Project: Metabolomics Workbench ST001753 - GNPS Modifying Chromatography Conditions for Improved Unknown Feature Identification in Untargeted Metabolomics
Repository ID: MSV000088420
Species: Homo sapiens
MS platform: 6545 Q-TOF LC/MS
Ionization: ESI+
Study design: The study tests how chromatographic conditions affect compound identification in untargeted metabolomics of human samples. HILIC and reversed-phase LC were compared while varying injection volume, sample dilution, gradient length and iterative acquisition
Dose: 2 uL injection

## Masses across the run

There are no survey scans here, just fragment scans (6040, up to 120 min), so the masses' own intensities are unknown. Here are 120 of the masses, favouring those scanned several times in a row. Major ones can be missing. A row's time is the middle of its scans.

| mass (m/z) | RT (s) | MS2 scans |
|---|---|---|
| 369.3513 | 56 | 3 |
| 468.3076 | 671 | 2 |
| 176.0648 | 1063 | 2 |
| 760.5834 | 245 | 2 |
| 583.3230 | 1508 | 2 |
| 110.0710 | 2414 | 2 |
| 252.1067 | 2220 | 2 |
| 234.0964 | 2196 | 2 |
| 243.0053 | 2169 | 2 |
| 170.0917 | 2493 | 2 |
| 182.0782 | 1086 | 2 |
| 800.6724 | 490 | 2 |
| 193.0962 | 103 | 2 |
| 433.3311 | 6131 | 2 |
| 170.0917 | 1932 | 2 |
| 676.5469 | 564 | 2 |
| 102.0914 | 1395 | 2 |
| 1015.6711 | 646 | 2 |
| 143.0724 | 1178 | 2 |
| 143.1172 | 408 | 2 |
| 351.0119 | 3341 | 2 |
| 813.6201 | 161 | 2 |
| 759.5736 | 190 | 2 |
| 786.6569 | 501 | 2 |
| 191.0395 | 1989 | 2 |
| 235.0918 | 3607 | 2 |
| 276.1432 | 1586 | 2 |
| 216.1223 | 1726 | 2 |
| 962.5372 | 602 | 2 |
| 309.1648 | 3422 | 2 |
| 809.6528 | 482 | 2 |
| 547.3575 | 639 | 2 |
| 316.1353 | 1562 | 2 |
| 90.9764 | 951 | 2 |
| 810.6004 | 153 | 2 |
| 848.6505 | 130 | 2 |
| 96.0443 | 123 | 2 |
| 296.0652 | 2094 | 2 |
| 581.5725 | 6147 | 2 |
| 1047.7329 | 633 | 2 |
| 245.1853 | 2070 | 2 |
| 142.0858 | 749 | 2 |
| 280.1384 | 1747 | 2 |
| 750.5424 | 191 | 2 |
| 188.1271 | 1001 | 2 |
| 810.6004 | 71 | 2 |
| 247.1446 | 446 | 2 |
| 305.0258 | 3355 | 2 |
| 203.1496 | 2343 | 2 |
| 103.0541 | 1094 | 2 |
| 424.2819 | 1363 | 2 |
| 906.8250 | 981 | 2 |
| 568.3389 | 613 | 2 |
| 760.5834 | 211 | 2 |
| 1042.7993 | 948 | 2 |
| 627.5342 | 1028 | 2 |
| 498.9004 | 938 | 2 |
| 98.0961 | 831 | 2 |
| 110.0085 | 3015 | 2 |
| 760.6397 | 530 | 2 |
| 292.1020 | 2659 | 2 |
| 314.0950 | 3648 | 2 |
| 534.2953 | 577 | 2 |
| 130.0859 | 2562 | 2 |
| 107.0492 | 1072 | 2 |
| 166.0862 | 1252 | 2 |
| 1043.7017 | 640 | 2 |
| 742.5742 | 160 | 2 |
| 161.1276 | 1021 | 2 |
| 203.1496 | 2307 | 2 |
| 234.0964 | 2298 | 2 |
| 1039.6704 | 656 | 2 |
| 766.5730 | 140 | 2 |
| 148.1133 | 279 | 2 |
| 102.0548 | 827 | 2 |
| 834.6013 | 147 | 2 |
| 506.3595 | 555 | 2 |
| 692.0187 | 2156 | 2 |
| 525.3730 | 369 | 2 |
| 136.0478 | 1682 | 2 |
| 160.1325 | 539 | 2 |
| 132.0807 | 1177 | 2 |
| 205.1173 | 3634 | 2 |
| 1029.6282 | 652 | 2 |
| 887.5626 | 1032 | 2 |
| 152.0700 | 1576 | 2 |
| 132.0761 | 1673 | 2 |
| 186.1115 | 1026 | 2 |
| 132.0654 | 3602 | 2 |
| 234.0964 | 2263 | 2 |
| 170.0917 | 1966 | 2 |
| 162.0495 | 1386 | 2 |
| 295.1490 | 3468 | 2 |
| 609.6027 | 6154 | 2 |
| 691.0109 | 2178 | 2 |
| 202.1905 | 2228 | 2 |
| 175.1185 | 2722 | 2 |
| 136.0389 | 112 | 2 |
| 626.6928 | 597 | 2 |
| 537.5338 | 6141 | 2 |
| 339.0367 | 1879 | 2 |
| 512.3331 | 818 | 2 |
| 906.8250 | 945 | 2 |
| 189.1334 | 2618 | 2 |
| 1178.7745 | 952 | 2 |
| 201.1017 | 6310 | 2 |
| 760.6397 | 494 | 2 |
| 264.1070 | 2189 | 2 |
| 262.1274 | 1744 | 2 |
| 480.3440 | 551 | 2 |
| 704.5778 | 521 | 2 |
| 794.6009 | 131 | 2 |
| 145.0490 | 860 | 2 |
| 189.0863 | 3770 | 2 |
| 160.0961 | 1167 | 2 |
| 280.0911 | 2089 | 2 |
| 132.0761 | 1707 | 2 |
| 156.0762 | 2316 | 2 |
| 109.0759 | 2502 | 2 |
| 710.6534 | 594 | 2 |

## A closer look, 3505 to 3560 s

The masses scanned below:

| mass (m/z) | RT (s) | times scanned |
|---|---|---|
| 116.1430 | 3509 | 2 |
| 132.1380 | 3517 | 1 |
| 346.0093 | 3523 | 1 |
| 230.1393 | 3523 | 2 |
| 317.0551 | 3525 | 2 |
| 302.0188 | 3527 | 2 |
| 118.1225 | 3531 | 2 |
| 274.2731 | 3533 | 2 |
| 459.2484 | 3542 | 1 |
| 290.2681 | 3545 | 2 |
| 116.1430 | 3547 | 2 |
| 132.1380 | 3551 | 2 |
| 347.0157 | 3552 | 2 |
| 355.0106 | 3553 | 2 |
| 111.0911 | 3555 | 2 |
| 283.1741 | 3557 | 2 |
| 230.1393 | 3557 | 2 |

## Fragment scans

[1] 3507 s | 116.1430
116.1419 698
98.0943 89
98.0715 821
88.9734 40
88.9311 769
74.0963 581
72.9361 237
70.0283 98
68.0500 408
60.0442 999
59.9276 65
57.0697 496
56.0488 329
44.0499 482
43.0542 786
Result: C7H18N+; most likely C7H17N as [M+H]+. No structure assigned.

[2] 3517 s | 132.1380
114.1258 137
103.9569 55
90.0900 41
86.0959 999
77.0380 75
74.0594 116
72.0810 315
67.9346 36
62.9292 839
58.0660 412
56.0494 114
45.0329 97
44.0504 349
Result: The ion is C7H18NO+.
Annotated peaks: 44.0504 C2H6N+ (loss of C5H12O) | 45.0329 C2H5O+ (loss of C5H13N) | 56.0494 C3H6N+ | 58.0660 C3H8N+ (loss of C4H10O) | 72.0810 C4H10N+ (loss of C3H8O) | 74.0594 C3H8NO+ (loss of C4H10) | 86.0959 C5H12N+ (loss of C2H6O)

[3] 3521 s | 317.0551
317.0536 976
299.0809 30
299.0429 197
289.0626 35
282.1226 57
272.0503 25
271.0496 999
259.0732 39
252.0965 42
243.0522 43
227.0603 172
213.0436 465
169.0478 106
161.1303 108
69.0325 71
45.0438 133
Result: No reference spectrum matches. Ranked ion formulas (unconfirmed): C10H13N4O6S+ 0.25. Precursor loses CH2O2 to 271.0496.

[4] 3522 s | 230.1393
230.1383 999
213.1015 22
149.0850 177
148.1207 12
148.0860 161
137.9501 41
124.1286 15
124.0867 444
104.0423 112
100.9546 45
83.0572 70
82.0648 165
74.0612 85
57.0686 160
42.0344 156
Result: Ion formula probably C12H16N5+. This scan alone may not settle the call.
Annotated peaks: 42.0344 C2H4N+ | 82.0648 C5H8N+ | 124.0867 C6H10N3+ | 148.0860 C8H10N3+ (loss of C4H6N2) | 230.1383 precursor

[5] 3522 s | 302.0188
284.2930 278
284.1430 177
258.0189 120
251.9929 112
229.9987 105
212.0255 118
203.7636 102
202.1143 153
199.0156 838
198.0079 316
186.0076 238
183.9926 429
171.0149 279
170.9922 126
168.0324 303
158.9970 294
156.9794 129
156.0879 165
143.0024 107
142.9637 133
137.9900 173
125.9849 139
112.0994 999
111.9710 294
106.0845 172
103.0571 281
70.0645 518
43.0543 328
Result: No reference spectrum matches. No confident formula. Low-mass fragments fit 70.0645 C4H8N+, 43.0543 C3H7+. Commonly read as 70.0645 (proline immonium), though other structures fit.

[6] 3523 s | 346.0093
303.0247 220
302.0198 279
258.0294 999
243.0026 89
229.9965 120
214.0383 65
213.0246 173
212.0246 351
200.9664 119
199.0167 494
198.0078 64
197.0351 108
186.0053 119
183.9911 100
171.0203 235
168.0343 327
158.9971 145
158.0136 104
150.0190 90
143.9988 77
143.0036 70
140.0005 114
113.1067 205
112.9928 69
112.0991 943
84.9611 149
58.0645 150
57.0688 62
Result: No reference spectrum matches. No confident formula. Precursor loses CO2 to 302.0198. Low-mass fragments fit 113.1067 C6H13N2+, 58.0645 C3H8N+, 57.0688 C4H9+.

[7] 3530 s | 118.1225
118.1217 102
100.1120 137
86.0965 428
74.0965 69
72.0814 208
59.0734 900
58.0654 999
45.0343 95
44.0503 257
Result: Likely N,N-Diethylethanolamine, CCN(CC)CCO (C6H15NO, [M+H]+).
Chance of each structure for C6H15NO [M+H]+: N,N-Diethylethanolamine, CCN(CC)CCO: 79% | other: 21%
Annotated peaks: 44.0503 C2H6N+ (loss of C4H10O) | 45.0343 C2H5O+ (loss of C4H11N) | 58.0654 C3H8N+ (loss of C3H8O) | 72.0814 C4H10N+ (loss of C2H6O) | 74.0965 C4H12N+ (loss of C2H4O) | 86.0965 C5H12N+ (loss of CH4O) | 100.1120 C6H14N+ (loss of H2O) | 118.1217 precursor

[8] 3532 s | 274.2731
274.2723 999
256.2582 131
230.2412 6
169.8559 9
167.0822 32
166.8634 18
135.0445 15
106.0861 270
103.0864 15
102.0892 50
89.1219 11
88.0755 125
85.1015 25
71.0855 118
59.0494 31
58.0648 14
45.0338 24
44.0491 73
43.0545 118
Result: [M+H]+ of C16H35NO2; a weak lead is Lauryldiethanolamine, CCCCCCCCCCCCN(CCO)CCO or something close to it.
Annotated peaks: 43.0545 C3H7+ | 44.0491 C2H6N+ | 45.0338 C2H5O+ | 58.0648 C3H8N+ | 59.0494 C3H7O+ | 71.0855 C5H11+ | 85.1015 C6H13+ | 88.0755 C4H10NO+ | 106.0861 C4H12NO2+ | 274.2723 precursor

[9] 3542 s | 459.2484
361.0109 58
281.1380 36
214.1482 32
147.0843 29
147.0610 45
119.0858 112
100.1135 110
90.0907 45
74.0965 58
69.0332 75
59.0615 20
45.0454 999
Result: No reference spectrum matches. No confident formula. Low-mass fragments fit 119.0858 C9H11+, 74.0965 C4H12N+.

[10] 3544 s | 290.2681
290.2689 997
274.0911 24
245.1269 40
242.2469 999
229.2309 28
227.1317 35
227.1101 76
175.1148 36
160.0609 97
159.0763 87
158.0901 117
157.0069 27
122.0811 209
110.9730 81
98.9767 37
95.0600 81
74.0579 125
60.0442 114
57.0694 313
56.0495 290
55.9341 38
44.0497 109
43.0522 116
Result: Ion formula probably C16H36NO3+. This scan alone may not settle the call.
Annotated peaks: 44.0497 C2H6N+ | 56.0495 C3H6N+ | 57.0694 C4H9+ | 60.0442 C2H6NO+ | 122.0811 C4H12NO3+ | 242.2469 C15H32NO+ (loss of CH4O2) | 290.2689 precursor

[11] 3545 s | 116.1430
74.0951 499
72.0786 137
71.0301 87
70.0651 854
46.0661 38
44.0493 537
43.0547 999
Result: Ion formula probably C7H18N+. This spectrum alone may not be enough to confirm it.
Annotated peaks: 43.0547 C3H7+ (loss of C4H11N) | 44.0493 C2H6N+ (loss of C5H12)

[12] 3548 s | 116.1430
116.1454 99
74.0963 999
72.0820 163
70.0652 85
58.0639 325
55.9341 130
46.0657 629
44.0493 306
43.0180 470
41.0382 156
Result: C7H18N+; most likely C7H17N as [M+H]+. No structure assigned.
Chance of each structure for C7H17N [M+H]+: N,N-diethylpropan-2-amine, CCN(CC)C(C)C: 11% | CCCN(CC)CC: 11% | other: 78%
Annotated peaks: 41.0382 C3H5+ | 44.0493 C2H6N+ (loss of C5H12) | 46.0657 C2H8N+ (loss of C5H10) | 74.0963 C4H12N+ (loss of C3H6)

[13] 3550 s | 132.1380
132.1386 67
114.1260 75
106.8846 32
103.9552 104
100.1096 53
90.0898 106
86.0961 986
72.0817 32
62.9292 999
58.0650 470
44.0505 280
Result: Ion formula probably C7H18NO+. This spectrum alone may not be enough to confirm it.

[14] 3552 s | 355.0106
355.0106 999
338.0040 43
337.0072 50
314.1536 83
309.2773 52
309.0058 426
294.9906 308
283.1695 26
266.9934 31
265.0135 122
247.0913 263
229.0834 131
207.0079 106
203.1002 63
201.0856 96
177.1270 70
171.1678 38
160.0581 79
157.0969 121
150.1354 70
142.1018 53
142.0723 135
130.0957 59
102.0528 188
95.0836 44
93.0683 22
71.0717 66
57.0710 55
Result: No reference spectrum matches. No confident formula. Precursor loses CH2O2 to 309.0058, C2H4O2 to 294.9906.

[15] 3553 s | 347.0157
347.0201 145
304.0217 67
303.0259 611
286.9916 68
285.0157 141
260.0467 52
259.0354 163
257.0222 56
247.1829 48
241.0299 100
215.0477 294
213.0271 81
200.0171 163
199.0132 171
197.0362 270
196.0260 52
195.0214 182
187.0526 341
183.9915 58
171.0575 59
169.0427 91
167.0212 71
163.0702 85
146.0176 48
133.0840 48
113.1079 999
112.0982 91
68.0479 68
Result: Ion formula probably C12H7ClF3N4O3+. This scan alone may not settle the call.
Annotated peaks: 187.0526 C10H6FN3+• | 197.0362 C8H6FN2O3+ | 213.0271 C9H4F3N2O+ | 215.0477 C11H6FN3O+• | 241.0299 C9H5F2N3O3+• | 260.0467 C12H7FN3O3+ (loss of ClF2N) | 285.0157 C11H5ClF3N4+ (loss of CH2O3) | 303.0259 C11H7ClF3N4O+ (loss of CO2)

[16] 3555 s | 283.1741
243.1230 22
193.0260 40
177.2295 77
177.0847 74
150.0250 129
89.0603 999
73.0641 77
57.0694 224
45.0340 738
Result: [M+H]+ of C12H26O7; best candidate, uncertain: Hexaethylene glycol, OCCOCCOCCOCCOCCOCCO.
Chance of each structure for C12H26O7 [M+H]+: Hexaethylene glycol, OCCOCCOCCOCCOCCOCCO: 67% | other: 33%
Annotated peaks: 45.0340 C2H5O+ | 57.0694 C4H9+ | 73.0641 C4H9O+ | 89.0603 C4H9O2+

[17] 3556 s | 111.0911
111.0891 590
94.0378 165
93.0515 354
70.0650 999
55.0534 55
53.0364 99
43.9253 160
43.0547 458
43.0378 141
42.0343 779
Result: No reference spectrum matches. Ranked ion formulas (unconfirmed): C6H11N2+ 0.77. Top candidate: [M+H]+ of C6H10N2. Under C6H11N2+: fragment formulas: 70.0650 C4H8N+, 55.0534 C4H7+, 43.0547 C3H7+, 42.0343 C2H4N+.

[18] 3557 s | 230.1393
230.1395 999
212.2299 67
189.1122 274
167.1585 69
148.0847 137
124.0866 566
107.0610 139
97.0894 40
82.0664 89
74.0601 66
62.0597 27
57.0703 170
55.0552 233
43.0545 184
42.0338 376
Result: Ion formula probably C12H16N5+.
Annotated peaks: 42.0338 C2H4N+ | 43.0545 C3H7+ | 57.0703 C4H9+ | 107.0610 C6H7N2+ | 124.0866 C6H10N3+ | 189.1122 C10H13N4+ (loss of C2H3N) | 230.1395 precursor

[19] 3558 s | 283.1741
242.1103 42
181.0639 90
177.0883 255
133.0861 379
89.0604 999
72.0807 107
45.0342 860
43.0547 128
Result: [M+H]+ of C12H26O7; best candidate, uncertain: Hexaethylene glycol, OCCOCCOCCOCCOCCOCCO.
Chance of each structure for C12H26O7 [M+H]+: Hexaethylene glycol, OCCOCCOCCOCCOCCOCCO: 68% | other: 32%
Annotated peaks: 43.0547 C3H7+ | 45.0342 C2H5O+ | 89.0604 C4H9O2+ | 133.0861 C6H13O3+

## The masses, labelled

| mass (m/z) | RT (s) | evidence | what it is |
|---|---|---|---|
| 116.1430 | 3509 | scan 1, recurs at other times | probably C7H17N [M+H]+ (perhaps background, or a peak's tail) |
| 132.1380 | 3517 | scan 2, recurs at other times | C7H18NO+ (perhaps background, or a peak's tail) |
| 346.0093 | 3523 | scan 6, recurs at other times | no label (perhaps background, or a peak's tail) |
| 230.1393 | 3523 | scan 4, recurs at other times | tentatively C12H16N5+ (perhaps background, or a peak's tail) |
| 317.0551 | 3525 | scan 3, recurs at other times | no label (perhaps background, or a peak's tail) |
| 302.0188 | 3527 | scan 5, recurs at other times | no label (perhaps background, or a peak's tail) |
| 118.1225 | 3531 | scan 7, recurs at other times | likely N,N-Diethylethanolamine, C6H15NO [M+H]+, usually a lab contaminant (perhaps background, or a peak's tail) |
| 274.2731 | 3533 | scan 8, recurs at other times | tentatively Lauryldiethanolamine or an isomer, C16H35NO2 [M+H]+, usually a lab contaminant (perhaps background, or a peak's tail) |
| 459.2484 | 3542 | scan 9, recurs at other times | no label (perhaps background, or a peak's tail) |
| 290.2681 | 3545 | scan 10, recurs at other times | tentatively C16H36NO3+ (perhaps background, or a peak's tail) |
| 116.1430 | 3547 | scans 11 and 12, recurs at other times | probably C7H17N [M+H]+ (perhaps background, or a peak's tail) |
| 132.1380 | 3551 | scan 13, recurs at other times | tentatively C7H18NO+ (perhaps background, or a peak's tail) |
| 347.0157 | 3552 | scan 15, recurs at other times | tentatively C12H7ClF3N4O3+ (perhaps background, or a peak's tail) |
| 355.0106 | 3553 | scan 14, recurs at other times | no label (perhaps background, or a peak's tail) |
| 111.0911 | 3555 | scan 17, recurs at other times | no label (perhaps background, or a peak's tail) |
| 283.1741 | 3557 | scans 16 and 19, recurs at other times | tentatively Hexaethylene glycol, C12H26O7 [M+H]+, usually a lab contaminant (perhaps background, or a peak's tail) |
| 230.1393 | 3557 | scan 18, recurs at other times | tentatively C12H16N5+ (perhaps background, or a peak's tail) |